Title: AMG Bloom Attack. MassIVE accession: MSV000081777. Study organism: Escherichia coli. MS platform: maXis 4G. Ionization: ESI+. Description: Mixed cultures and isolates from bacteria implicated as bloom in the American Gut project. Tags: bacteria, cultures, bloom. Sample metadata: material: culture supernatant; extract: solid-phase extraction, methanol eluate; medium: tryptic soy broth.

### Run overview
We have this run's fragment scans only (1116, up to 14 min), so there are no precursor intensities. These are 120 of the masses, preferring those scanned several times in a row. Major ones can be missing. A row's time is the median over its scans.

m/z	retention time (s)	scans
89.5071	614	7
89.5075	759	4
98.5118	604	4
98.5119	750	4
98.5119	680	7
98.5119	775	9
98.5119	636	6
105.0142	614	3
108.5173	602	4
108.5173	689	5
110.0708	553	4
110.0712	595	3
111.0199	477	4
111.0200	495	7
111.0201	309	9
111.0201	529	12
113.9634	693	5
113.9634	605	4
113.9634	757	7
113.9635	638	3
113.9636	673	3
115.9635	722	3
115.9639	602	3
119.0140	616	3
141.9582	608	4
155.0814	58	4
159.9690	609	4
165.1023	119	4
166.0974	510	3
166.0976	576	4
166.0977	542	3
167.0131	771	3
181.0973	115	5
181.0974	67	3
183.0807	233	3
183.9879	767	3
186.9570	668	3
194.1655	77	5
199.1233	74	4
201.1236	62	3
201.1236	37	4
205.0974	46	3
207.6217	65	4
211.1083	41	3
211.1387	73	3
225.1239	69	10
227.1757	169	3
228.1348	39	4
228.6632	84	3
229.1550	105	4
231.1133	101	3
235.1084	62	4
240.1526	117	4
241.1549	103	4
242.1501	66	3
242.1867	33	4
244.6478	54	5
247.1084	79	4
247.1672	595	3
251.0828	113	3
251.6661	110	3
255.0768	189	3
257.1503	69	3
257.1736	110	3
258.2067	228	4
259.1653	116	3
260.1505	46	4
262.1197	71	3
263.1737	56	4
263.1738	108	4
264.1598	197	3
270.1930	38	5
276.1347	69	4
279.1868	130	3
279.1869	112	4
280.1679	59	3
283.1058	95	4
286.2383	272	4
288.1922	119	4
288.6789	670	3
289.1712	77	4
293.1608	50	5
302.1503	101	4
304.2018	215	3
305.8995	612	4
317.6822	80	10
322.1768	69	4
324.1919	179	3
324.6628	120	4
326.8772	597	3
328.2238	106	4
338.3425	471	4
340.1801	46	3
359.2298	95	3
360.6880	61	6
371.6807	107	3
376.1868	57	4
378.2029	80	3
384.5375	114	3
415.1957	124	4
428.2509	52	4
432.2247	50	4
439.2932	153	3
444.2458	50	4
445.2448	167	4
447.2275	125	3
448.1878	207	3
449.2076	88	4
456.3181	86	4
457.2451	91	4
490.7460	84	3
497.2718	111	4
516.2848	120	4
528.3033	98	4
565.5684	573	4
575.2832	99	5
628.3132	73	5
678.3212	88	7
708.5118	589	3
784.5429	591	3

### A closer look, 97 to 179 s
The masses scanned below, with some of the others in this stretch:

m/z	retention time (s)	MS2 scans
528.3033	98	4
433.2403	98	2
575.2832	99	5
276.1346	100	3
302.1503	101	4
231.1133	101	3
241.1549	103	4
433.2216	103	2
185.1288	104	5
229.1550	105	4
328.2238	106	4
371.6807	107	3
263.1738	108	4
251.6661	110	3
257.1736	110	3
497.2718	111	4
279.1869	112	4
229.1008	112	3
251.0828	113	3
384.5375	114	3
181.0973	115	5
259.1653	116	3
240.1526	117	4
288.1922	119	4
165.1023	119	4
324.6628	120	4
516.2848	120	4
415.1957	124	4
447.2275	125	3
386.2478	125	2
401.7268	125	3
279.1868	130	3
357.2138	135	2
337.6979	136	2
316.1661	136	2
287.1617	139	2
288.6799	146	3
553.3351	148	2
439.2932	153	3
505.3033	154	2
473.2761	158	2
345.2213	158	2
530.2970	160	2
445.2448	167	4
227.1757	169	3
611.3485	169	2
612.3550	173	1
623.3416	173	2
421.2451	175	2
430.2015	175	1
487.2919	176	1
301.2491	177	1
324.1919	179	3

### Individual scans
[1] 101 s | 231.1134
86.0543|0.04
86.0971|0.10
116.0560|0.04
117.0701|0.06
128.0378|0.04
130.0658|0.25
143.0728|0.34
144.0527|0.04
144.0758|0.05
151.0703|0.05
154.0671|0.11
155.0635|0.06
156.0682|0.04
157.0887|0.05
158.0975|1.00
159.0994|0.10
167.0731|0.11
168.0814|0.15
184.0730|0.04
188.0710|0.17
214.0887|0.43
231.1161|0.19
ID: Likely Tetrahydroharman-3-carboxylic acid, CC1NC(C(=O)O)Cc2c1[nH]c1ccccc21 (C13H14N2O2, [M+H]+). (p = 0.79). Likely class: Harmala alkaloids.
Chance of each structure for C13H14N2O2 [M+H]+: Tetrahydroharman-3-carboxylic acid, CC1NC(C(=O)O)Cc2c1[nH]c1ccccc21, p=0.79; not listed, p=0.21
Peak assignments: 188.0710 C11H10NO2+ (C2H5N lost); 168.0814 C12H10N+ (CH5NO2 lost); 158.0975 C11H12N+ (C2H3NO2 lost); 130.0658 C9H8N+ indolylmethyl (quinolinium); 117.0701 C9H9+

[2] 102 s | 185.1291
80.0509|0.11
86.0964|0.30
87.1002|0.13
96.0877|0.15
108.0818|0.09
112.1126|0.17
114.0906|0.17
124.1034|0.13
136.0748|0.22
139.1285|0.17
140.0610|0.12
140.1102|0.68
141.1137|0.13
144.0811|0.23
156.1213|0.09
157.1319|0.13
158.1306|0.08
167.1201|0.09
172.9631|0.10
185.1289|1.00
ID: C9H17N2O2+; most likely C9H16N2O2 as [M+H]+. No structure assigned.

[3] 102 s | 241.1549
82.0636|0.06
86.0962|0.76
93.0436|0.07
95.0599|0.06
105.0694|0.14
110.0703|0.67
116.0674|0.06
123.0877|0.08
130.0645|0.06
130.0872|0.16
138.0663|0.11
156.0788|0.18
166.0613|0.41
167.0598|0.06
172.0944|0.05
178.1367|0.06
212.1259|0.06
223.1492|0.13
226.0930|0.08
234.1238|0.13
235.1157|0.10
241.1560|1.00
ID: Tentative composition C12H21N2O3+. A better scan would help confirm this. (p = 0.89).
Peak assignments: 241.1560 precursor; 212.1259 C11H18NO3+ (CH3N lost); 130.0872 C6H12NO2+; 130.0645 C9H8N+; 105.0694 C8H9+; 95.0599 C5H7N2+; 93.0436 C5H5N2+; 86.0962 C5H12N+; 82.0636 C5H8N+

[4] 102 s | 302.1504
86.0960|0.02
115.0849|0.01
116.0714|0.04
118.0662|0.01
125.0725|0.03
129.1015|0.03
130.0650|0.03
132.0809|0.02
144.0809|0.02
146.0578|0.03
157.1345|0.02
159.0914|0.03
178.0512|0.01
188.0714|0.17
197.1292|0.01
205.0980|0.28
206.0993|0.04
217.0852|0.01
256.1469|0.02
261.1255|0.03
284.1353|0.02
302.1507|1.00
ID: Tentatively prolyltryptophan, O=C(O)C(Cc1c[nH]c2ccccc12)NC(=O)C1CCCN1 or a related isomer (C16H19N3O3, [M+H]+). (p = 0.65). Likely class: Carboxylic acids and derivatives.
Peak assignments: 302.1507 precursor; 261.1255 C14H17N2O3+ (C2H3N lost); 217.0852 C13H13O3+ (C3H7N3 lost); 205.0980 C11H13N2O2+ (C5H7NO lost); 197.1292 C10H17N2O2+; 188.0714 C11H10NO2+; 159.0914 C10H11N2+; 144.0809 C10H10N+; 132.0809 C9H10N+; 130.0650 C9H8N+; 129.1015 C6H13N2O+; 125.0725 C6H9N2O+; 118.0662 C8H8N+; 116.0714 C5H10NO2+; 115.0849 C5H11N2O+; 86.0960 C5H12N+

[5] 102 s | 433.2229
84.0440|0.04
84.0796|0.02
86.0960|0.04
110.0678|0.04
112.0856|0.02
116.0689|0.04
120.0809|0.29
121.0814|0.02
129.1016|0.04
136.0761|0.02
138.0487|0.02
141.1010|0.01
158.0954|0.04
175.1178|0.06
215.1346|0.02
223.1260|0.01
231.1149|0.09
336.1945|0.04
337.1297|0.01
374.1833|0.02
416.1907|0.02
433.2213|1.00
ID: Tentative composition C20H29N6O5+. A better scan would help confirm this. (p = 0.70).
Chance of each structure for C20H28N6O5 [M+H]+: PyroGlu-Phe-Arg, NC(N)=NCCCC(NC(=O)C(Cc1ccccc1)NC(=O)C1CCC(=O)N1)C(=O)O, p=0.24; not listed, p=0.76
Peak assignments: 433.2213 precursor; 416.1907 C20H26N5O5+ (NH3 lost); 374.1833 C18H24N5O4+ (C2H5NO lost); 337.1297 C18H17N4O3+; 336.1945 C17H26N3O4+ (C3H3N3O lost); 175.1178 C6H15N4O2+; 158.0954 C11H12N+; 141.1010 C7H13N2O+; 136.0761 C8H10NO+; 129.1016 C6H13N2O+; 120.0809 C8H10N+; 112.0856 C5H10N3+; 86.0960 C5H12N+; 84.0796 C5H10N+; 84.0440 C4H6NO+

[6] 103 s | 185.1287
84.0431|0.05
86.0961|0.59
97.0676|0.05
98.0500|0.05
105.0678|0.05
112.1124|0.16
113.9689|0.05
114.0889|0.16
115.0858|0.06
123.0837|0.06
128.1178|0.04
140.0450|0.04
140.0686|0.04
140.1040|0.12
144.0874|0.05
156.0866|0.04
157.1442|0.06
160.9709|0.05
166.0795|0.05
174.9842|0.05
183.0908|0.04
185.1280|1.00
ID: C9H17N2O2+; most likely C9H16N2O2 as [M+H]+. No structure assigned. (p = 0.81).
Chance of each structure for C9H16N2O2 [M+H]+: 3-methyl-6-(2-methylpropyl)piperazine-2,5-dione, CC(C)CC1NC(=O)C(C)NC1=O, p=0.07; 3-[(2S)-Butan-2-yl]-6-methylpiperazine-2,5-dione, CCC(C)C1NC(=O)C(C)NC1=O, p=0.05; not listed, p=0.88
Peak assignments: 185.1280 precursor; 115.0858 C5H11N2O+ (C4H6O lost); 112.1124 C7H14N+ (C2H3NO2 lost); 86.0961 C5H12N+ (C4H5NO2 lost); 84.0431 C4H6NO+

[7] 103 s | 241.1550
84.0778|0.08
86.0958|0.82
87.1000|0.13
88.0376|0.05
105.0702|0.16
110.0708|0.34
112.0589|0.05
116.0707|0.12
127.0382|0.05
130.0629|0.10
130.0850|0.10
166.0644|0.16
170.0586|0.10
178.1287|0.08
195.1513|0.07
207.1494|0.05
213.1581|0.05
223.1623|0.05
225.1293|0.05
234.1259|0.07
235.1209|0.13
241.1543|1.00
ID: C12H21N2O3+; most likely C12H20N2O3 as [M+H]+. No structure assigned. (p = 0.83).
Peak assignments: 241.1543 precursor; 213.1581 C11H21N2O2+ (CO lost); 130.0850 C6H12NO2+; 127.0382 C6H7O3+; 116.0707 C5H10NO2+; 105.0702 C8H9+; 88.0376 C3H6NO2+; 86.0958 C5H12N+

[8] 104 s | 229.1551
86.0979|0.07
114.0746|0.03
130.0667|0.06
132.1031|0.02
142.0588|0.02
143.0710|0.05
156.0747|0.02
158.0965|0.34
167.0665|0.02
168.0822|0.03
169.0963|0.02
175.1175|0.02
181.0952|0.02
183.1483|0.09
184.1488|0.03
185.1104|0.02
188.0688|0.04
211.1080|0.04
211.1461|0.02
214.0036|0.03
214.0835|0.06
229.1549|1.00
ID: C11H21N2O3+; most likely C11H20N2O3 as [M+H]+. No structure assigned. A better scan would help confirm this. (p = 0.76).
Peak assignments: 229.1549 precursor; 211.1461 C11H19N2O2+ (H2O lost); 183.1483 C10H19N2O+ (CH2O2 lost); 181.0952 C9H13N2O2+; 169.0963 C8H13N2O2+ (C3H8O lost); 158.0965 C11H12N+; 143.0710 C7H11O3+ (C4H10N2 lost); 132.1031 C6H14NO2+ (C5H7NO lost); 86.0979 C5H12N+

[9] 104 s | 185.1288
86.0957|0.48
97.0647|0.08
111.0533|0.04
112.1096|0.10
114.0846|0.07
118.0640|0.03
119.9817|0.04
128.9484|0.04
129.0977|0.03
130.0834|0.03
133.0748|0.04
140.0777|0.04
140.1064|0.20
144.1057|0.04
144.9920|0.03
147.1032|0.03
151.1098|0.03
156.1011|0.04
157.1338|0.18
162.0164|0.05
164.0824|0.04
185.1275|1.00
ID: C9H17N2O2+; most likely C9H16N2O2 as [M+H]+. No structure assigned. (p = 0.78). Likely class: Carboxylic acids and derivatives.
Chance of each structure for C9H16N2O2 [M+H]+: 3-methyl-6-(2-methylpropyl)piperazine-2,5-dione, CC(C)CC1NC(=O)C(C)NC1=O, p=0.21; 3-[(2S)-Butan-2-yl]-6-methylpiperazine-2,5-dione, CCC(C)C1NC(=O)C(C)NC1=O, p=0.06; not listed, p=0.73
Peak assignments: 185.1275 precursor; 157.1338 C8H17N2O+ (CO lost); 156.1011 C8H14NO2+ (CH3N lost); 140.1064 C8H14NO+ (CH3NO lost); 133.0748 C8H9N2+; 118.0640 C8H8N+; 97.0647 C6H9O+ (C3H8N2O lost); 86.0957 C5H12N+ (C4H5NO2 lost)

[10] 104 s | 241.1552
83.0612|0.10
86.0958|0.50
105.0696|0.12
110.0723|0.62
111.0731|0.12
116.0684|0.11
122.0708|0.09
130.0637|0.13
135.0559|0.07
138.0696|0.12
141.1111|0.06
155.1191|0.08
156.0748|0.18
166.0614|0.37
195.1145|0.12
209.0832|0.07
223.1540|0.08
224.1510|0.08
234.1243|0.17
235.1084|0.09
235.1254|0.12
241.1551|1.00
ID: Composition C12H21N2O3+; not identified further. A better scan would help confirm this. (p = 0.93).
Peak assignments: 241.1551 precursor; 195.1145 C10H15N2O2+ (C2H6O lost); 155.1191 C8H15N2O+ (C4H6O2 lost); 130.0637 C9H8N+; 105.0696 C8H9+; 86.0958 C5H12N+; 83.0612 C4H7N2+

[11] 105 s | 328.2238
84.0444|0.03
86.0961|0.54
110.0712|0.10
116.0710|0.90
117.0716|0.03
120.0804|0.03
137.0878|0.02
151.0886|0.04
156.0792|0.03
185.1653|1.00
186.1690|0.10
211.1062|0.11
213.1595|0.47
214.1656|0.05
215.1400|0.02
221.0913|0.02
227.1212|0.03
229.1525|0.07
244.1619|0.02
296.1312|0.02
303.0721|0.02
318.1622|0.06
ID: C16H30N3O4+; most likely C16H29N3O4 as [M+H]+. No structure assigned. (p = 0.98). Likely class: Carboxylic acids and derivatives.
Chance of each structure for C16H29N3O4 [M+H]+: Val-Leu-Pro, CC(C)CC(NC(=O)C(N)C(C)C)C(=O)N1CCCC1C(=O)O, p=0.29; Val-Ile-Pro, CCC(C)C(NC(=O)C(N)C(C)C)C(=O)N1CCCC1C(=O)O, p=0.14; Ile-Val-Pro, CCC(C)C(N)C(=O)NC(C(=O)N1CCCC1C(=O)O)C(C)C, p=0.06; Leu-Val-Pro, CC(C)CC(N)C(=O)NC(C(=O)N1CCCC1C(=O)O)C(C)C, p=0.05; not listed, p=0.46
Peak assignments: 229.1525 C11H21N2O3+ (C5H9NO lost); 213.1595 C11H21N2O2+; 211.1062 C10H15N2O3+; 185.1653 C10H21N2O+; 116.0710 C5H10NO2+; 110.0712 C5H8N3+; 86.0961 C5H12N+

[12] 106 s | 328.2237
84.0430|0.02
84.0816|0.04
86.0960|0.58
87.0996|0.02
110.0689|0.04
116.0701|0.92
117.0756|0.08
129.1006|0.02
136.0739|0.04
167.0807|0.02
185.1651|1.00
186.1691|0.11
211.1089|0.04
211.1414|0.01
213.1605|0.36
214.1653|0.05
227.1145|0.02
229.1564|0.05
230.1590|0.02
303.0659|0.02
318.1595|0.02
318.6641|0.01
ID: C16H30N3O4+; most likely C16H29N3O4 as [M+H]+. No structure assigned. (p = 0.99). Likely class: Carboxylic acids and derivatives.
Chance of each structure for C16H29N3O4 [M+H]+: Val-Leu-Pro, CC(C)CC(NC(=O)C(N)C(C)C)C(=O)N1CCCC1C(=O)O, p=0.29; Val-Ile-Pro, CCC(C)C(NC(=O)C(N)C(C)C)C(=O)N1CCCC1C(=O)O, p=0.14; Ile-Val-Pro, CCC(C)C(N)C(=O)NC(C(=O)N1CCCC1C(=O)O)C(C)C, p=0.06; Leu-Val-Pro, CC(C)CC(N)C(=O)NC(C(=O)N1CCCC1C(=O)O)C(C)C, p=0.05; not listed, p=0.46
Peak assignments: 213.1605 C11H21N2O2+; 211.1089 C10H15N2O3+; 185.1651 C10H21N2O+; 116.0701 C5H10NO2+; 86.0960 C5H12N+

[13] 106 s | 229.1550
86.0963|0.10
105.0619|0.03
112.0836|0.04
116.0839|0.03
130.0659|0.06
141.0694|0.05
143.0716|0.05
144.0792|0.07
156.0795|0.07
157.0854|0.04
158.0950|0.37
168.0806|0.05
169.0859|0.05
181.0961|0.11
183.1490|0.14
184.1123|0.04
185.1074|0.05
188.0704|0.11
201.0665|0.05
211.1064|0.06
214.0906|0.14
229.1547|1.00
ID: C11H21N2O3+; most likely C11H20N2O3 as [M+H]+. No structure assigned. A better scan would help confirm this. (p = 0.76).
Peak assignments: 229.1547 precursor; 183.1490 C10H19N2O+ (CH2O2 lost); 181.0961 C9H13N2O2+; 169.0859 C9H13O3+ (C2H8N2 lost); 158.0950 C11H12N+; 157.0854 C8H13O3+ (C3H8N2 lost); 144.0792 C10H10N+; 143.0716 C7H11O3+ (C4H10N2 lost); 130.0659 C9H8N+; 86.0963 C5H12N+

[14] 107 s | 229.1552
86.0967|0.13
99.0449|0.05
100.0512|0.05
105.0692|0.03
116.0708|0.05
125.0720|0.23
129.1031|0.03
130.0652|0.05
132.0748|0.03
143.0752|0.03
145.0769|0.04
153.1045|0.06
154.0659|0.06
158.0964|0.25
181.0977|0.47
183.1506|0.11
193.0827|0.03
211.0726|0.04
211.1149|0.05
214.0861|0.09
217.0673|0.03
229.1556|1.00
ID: Tentative composition C11H21N2O3+. (p = 0.57).
Peak assignments: 229.1556 precursor; 183.1506 C10H19N2O+ (CH2O2 lost); 181.0977 C9H13N2O2+; 158.0964 C11H12N+; 145.0769 C9H9N2+; 130.0652 C9H8N+; 129.1031 C6H13N2O+; 125.0720 C6H9N2O+; 116.0708 C5H10NO2+; 105.0692 C8H9+; 99.0449 C5H7O2+; 86.0967 C5H12N+

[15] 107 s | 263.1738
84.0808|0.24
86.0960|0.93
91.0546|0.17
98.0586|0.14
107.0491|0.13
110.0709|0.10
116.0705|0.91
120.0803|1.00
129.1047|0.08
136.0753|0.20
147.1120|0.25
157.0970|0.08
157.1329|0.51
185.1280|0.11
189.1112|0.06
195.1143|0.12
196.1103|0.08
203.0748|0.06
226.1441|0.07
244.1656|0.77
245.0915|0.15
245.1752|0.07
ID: Tentative composition C15H23N2O2+. A better scan would help confirm this. (p = 0.56).
Peak assignments: 196.1103 C14H14N+; 195.1143 C10H15N2O2+ (C5H8 lost); 185.1280 C9H17N2O2+ (C6H6 lost); 157.1329 C8H17N2O+; 157.0970 C7H13N2O2+; 147.1120 C6H15N2O2+; 136.0753 C8H10NO+; 120.0803 C8H10N+; 116.0705 C5H10NO2+; 107.0491 C7H7O+; 98.0586 C5H8NO+; 91.0546 C7H7+; 86.0960 C5H12N+; 84.0808 C5H10N+

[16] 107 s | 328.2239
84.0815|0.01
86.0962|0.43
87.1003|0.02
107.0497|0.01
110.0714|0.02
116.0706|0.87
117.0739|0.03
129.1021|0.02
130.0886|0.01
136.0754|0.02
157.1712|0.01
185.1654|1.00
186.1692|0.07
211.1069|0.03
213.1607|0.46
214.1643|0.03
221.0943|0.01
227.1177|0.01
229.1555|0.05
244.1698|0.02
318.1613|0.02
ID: C16H30N3O4+; most likely C16H29N3O4 as [M+H]+. No structure assigned. (p = 1.00). Likely class: Carboxylic acids and derivatives.
Chance of each structure for C16H29N3O4 [M+H]+: Val-Leu-Pro, CC(C)CC(NC(=O)C(N)C(C)C)C(=O)N1CCCC1C(=O)O, p=0.29; Val-Ile-Pro, CCC(C)C(NC(=O)C(N)C(C)C)C(=O)N1CCCC1C(=O)O, p=0.14; Ile-Val-Pro, CCC(C)C(N)C(=O)NC(C(=O)N1CCCC1C(=O)O)C(C)C, p=0.06; Leu-Val-Pro, CC(C)CC(N)C(=O)NC(C(=O)N1CCCC1C(=O)O)C(C)C, p=0.05; not listed, p=0.46
Peak assignments: 229.1555 C11H21N2O3+ (C5H9NO lost); 213.1607 C11H21N2O2+; 185.1654 C10H21N2O+; 116.0706 C5H10NO2+; 86.0962 C5H12N+

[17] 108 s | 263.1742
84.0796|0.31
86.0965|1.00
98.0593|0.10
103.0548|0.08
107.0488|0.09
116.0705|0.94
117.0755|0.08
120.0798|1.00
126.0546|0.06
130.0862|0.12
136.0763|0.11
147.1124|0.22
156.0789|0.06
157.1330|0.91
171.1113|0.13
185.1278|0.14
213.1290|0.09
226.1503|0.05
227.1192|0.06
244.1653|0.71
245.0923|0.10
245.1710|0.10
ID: Tentative composition C15H23N2O2+. A better scan would help confirm this. (p = 0.51).
Peak assignments: 185.1278 C9H17N2O2+ (C6H6 lost); 171.1113 C8H15N2O2+ (C7H8 lost); 157.1330 C8H17N2O+; 147.1124 C6H15N2O2+; 136.0763 C8H10NO+; 130.0862 C6H12NO2+; 126.0546 C6H8NO2+; 120.0798 C8H10N+; 116.0705 C5H10NO2+; 107.0488 C7H7O+; 103.0548 C8H7+; 98.0593 C5H8NO+; 86.0965 C5H12N+; 84.0796 C5H10N+

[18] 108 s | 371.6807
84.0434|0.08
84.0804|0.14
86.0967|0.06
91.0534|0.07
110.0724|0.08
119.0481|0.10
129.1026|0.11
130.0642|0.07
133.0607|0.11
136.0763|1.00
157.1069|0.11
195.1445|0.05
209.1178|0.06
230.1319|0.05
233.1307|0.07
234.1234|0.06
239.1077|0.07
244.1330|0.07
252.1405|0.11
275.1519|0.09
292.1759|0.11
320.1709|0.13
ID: Fragments with one fitting formula: 86.0967 C5H12N+, 84.0804 C5H10N+.

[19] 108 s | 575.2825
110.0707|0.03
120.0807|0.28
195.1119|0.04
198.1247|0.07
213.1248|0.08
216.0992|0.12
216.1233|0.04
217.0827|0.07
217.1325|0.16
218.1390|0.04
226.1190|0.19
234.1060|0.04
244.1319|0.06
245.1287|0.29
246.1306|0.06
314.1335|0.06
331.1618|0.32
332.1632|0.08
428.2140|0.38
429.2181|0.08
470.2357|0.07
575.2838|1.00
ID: [M+H]+ of C27H38N6O8; probably NC(=O)CCC(NC(=O)C1CCCN1C(=O)C1CCCN1C(=O)C(N)Cc1ccccc1)C(=O)NC(CO)C(=O)O or a near isomer. (p = 0.75). Likely class: Polypeptides.
Peak assignments: 575.2838 precursor; 245.1287 C14H17N2O2+; 244.1319 C15H18NO2+; 226.1190 C10H16N3O3+; 217.1325 C13H17N2O+; 213.1248 C10H17N2O3+; 198.1247 C9H16N3O2+; 195.1119 C10H15N2O2+; 120.0807 C8H10N+; 110.0707 C5H8N3+

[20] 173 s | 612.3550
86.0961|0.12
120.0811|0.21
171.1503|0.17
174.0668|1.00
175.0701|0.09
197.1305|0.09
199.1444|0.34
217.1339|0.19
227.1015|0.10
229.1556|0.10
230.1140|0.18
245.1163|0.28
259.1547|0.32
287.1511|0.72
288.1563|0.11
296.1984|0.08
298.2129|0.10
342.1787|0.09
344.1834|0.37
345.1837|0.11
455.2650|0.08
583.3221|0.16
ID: Fragments with one fitting formula: 120.0811 C8H10N+, 86.0961 C5H12N+. Often a marker: 120.0811 (phenylalanine immonium); isomers are possible.

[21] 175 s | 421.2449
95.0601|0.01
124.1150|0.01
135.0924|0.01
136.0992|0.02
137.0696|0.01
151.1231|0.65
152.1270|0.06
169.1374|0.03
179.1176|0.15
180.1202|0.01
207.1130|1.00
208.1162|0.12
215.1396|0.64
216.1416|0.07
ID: C21H33N4O5+; most likely C21H32N4O5 as [M+H]+. No structure assigned. (p = 0.84). Likely class: Carboxylic acids and derivatives.
Peak assignments: 215.1396 C10H19N2O3+; 207.1130 C11H15N2O2+; 179.1176 C10H15N2O+; 151.1231 C9H15N2+

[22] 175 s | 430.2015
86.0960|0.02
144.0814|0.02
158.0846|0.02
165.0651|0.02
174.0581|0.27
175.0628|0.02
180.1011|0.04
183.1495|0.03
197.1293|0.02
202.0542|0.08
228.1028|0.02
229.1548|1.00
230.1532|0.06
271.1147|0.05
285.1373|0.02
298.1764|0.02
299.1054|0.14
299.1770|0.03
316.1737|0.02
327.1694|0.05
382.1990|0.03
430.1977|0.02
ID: C19H32N3O6S+; most likely C19H31N3O6S as [M+H]+. No structure assigned. (p = 0.90).
Peak assignments: 430.1977 precursor; 327.1694 C19H23N2O3+; 299.1054 C13H19N2O4S+; 230.1532 C15H20NO+; 229.1548 C11H21N2O3+; 202.0542 C8H12NO3S+; 180.1011 C10H14NO2+; 174.0581 C7H12NO2S+

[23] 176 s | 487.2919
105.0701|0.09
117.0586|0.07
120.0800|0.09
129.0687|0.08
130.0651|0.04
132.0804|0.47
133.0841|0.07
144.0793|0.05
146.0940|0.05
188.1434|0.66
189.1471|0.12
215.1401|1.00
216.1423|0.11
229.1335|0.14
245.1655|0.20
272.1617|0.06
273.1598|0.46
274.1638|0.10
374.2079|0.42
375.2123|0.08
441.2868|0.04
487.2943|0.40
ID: C26H39N4O5+; most likely C26H38N4O5 as [M+H]+. No structure assigned. (p = 0.76).
Peak assignments: 487.2943 precursor; 441.2868 C25H37N4O3+ (CH2O2 lost); 273.1598 C16H21N2O2+; 245.1655 C15H21N2O+; 229.1335 C14H17N2O+; 215.1401 C10H19N2O3+; 188.1434 C13H18N+; 144.0793 C10H10N+; 132.0804 C9H10N+; 130.0651 C9H8N+; 129.0687 C10H9+; 120.0800 C8H10N+; 105.0701 C8H9+

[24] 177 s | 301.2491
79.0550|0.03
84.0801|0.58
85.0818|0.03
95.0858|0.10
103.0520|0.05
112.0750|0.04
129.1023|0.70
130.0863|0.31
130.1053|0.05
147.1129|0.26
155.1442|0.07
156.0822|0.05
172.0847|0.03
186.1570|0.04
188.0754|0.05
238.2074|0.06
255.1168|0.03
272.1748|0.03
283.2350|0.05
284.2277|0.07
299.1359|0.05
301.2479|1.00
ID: [M+H]+ of C16H32N2O3; best candidate, uncertain: Lys-C10:0, CCCCCCCCCC(=O)NC(CCCCN)C(=O)O. (p = 0.62). Likely class: Carboxylic acids and derivatives.
Chance of each structure for C16H32N2O3 [M+H]+: Lys-C10:0, CCCCCCCCCC(=O)NC(CCCCN)C(=O)O, p=0.62; not listed, p=0.38
Peak assignments: 301.2479 precursor; 283.2350 C16H31N2O2+ (H2O lost); 155.1442 C10H19O+; 147.1129 C6H15N2O2+; 130.0863 C6H12NO2+; 129.1023 C6H13N2O+; 112.0750 C6H10NO+; 95.0858 C7H11+; 84.0801 C5H10N+; 79.0550 C6H7+

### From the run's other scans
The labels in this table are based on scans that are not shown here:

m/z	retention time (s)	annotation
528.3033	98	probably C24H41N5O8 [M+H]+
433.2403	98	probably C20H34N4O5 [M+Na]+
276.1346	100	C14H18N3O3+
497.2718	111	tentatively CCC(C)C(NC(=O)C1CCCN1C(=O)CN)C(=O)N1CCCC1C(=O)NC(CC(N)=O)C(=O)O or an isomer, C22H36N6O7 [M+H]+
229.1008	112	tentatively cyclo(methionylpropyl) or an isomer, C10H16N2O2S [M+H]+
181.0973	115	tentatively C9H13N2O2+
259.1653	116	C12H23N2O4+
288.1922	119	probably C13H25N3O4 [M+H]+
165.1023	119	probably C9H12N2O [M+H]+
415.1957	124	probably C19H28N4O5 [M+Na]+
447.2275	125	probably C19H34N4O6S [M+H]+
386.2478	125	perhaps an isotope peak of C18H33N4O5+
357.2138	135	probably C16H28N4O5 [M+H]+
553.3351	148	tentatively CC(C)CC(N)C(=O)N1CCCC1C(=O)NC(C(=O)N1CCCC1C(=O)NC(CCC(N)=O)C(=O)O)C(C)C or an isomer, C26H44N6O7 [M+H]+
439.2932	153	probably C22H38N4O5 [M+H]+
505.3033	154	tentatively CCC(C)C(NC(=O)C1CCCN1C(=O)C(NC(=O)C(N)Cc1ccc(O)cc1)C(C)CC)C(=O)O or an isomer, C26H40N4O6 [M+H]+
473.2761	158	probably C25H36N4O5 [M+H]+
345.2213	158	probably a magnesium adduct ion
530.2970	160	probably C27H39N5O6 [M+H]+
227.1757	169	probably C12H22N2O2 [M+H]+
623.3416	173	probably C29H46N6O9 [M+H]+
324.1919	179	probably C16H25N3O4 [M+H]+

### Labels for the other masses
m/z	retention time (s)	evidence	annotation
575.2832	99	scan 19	likely NC(=O)CCC(NC(=O)C1CCCN1C(=O)C1CCCN1C(=O)C(N)Cc1ccccc1)C(=O)NC(CO)C(=O)O or an isomer, C27H38N6O8 [M+H]+
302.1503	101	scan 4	tentatively prolyltryptophan or an isomer, C16H19N3O3 [M+H]+
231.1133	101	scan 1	likely Tetrahydroharman-3-carboxylic acid, C13H14N2O2 [M+H]+
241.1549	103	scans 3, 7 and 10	probably C12H20N2O3 [M+H]+
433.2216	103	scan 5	tentatively C20H29N6O5+
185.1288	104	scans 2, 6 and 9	probably C9H16N2O2 [M+H]+
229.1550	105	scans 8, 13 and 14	probably C11H20N2O3 [M+H]+
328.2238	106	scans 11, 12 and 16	probably C16H29N3O4 [M+H]+
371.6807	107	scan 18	unknown
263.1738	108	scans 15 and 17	tentatively C15H23N2O2+
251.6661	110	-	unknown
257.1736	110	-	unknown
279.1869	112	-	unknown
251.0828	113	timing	probably [M+Na]+ of the molecule that gives 229.1008 (tentatively cyclo(methionylpropyl) or an isomer)
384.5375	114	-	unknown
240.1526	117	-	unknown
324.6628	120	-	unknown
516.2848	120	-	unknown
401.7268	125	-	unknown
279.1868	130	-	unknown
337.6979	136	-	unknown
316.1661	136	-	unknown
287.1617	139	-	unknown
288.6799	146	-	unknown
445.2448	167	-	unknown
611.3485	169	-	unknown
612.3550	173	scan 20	unknown
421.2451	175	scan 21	probably C21H32N4O5 [M+H]+
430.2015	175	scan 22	probably C19H31N3O6S [M+H]+
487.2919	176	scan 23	probably C26H38N4O5 [M+H]+
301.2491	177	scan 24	tentatively Lys-C10:0, C16H32N2O3 [M+H]+

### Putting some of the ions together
- At 112 s, 2 masses probably come from one molecule, tentatively cyclo(methionylpropyl) or an isomer (C10H16N2O2S): 229.1008 [M+H]+ and 251.0828 [M+Na]+.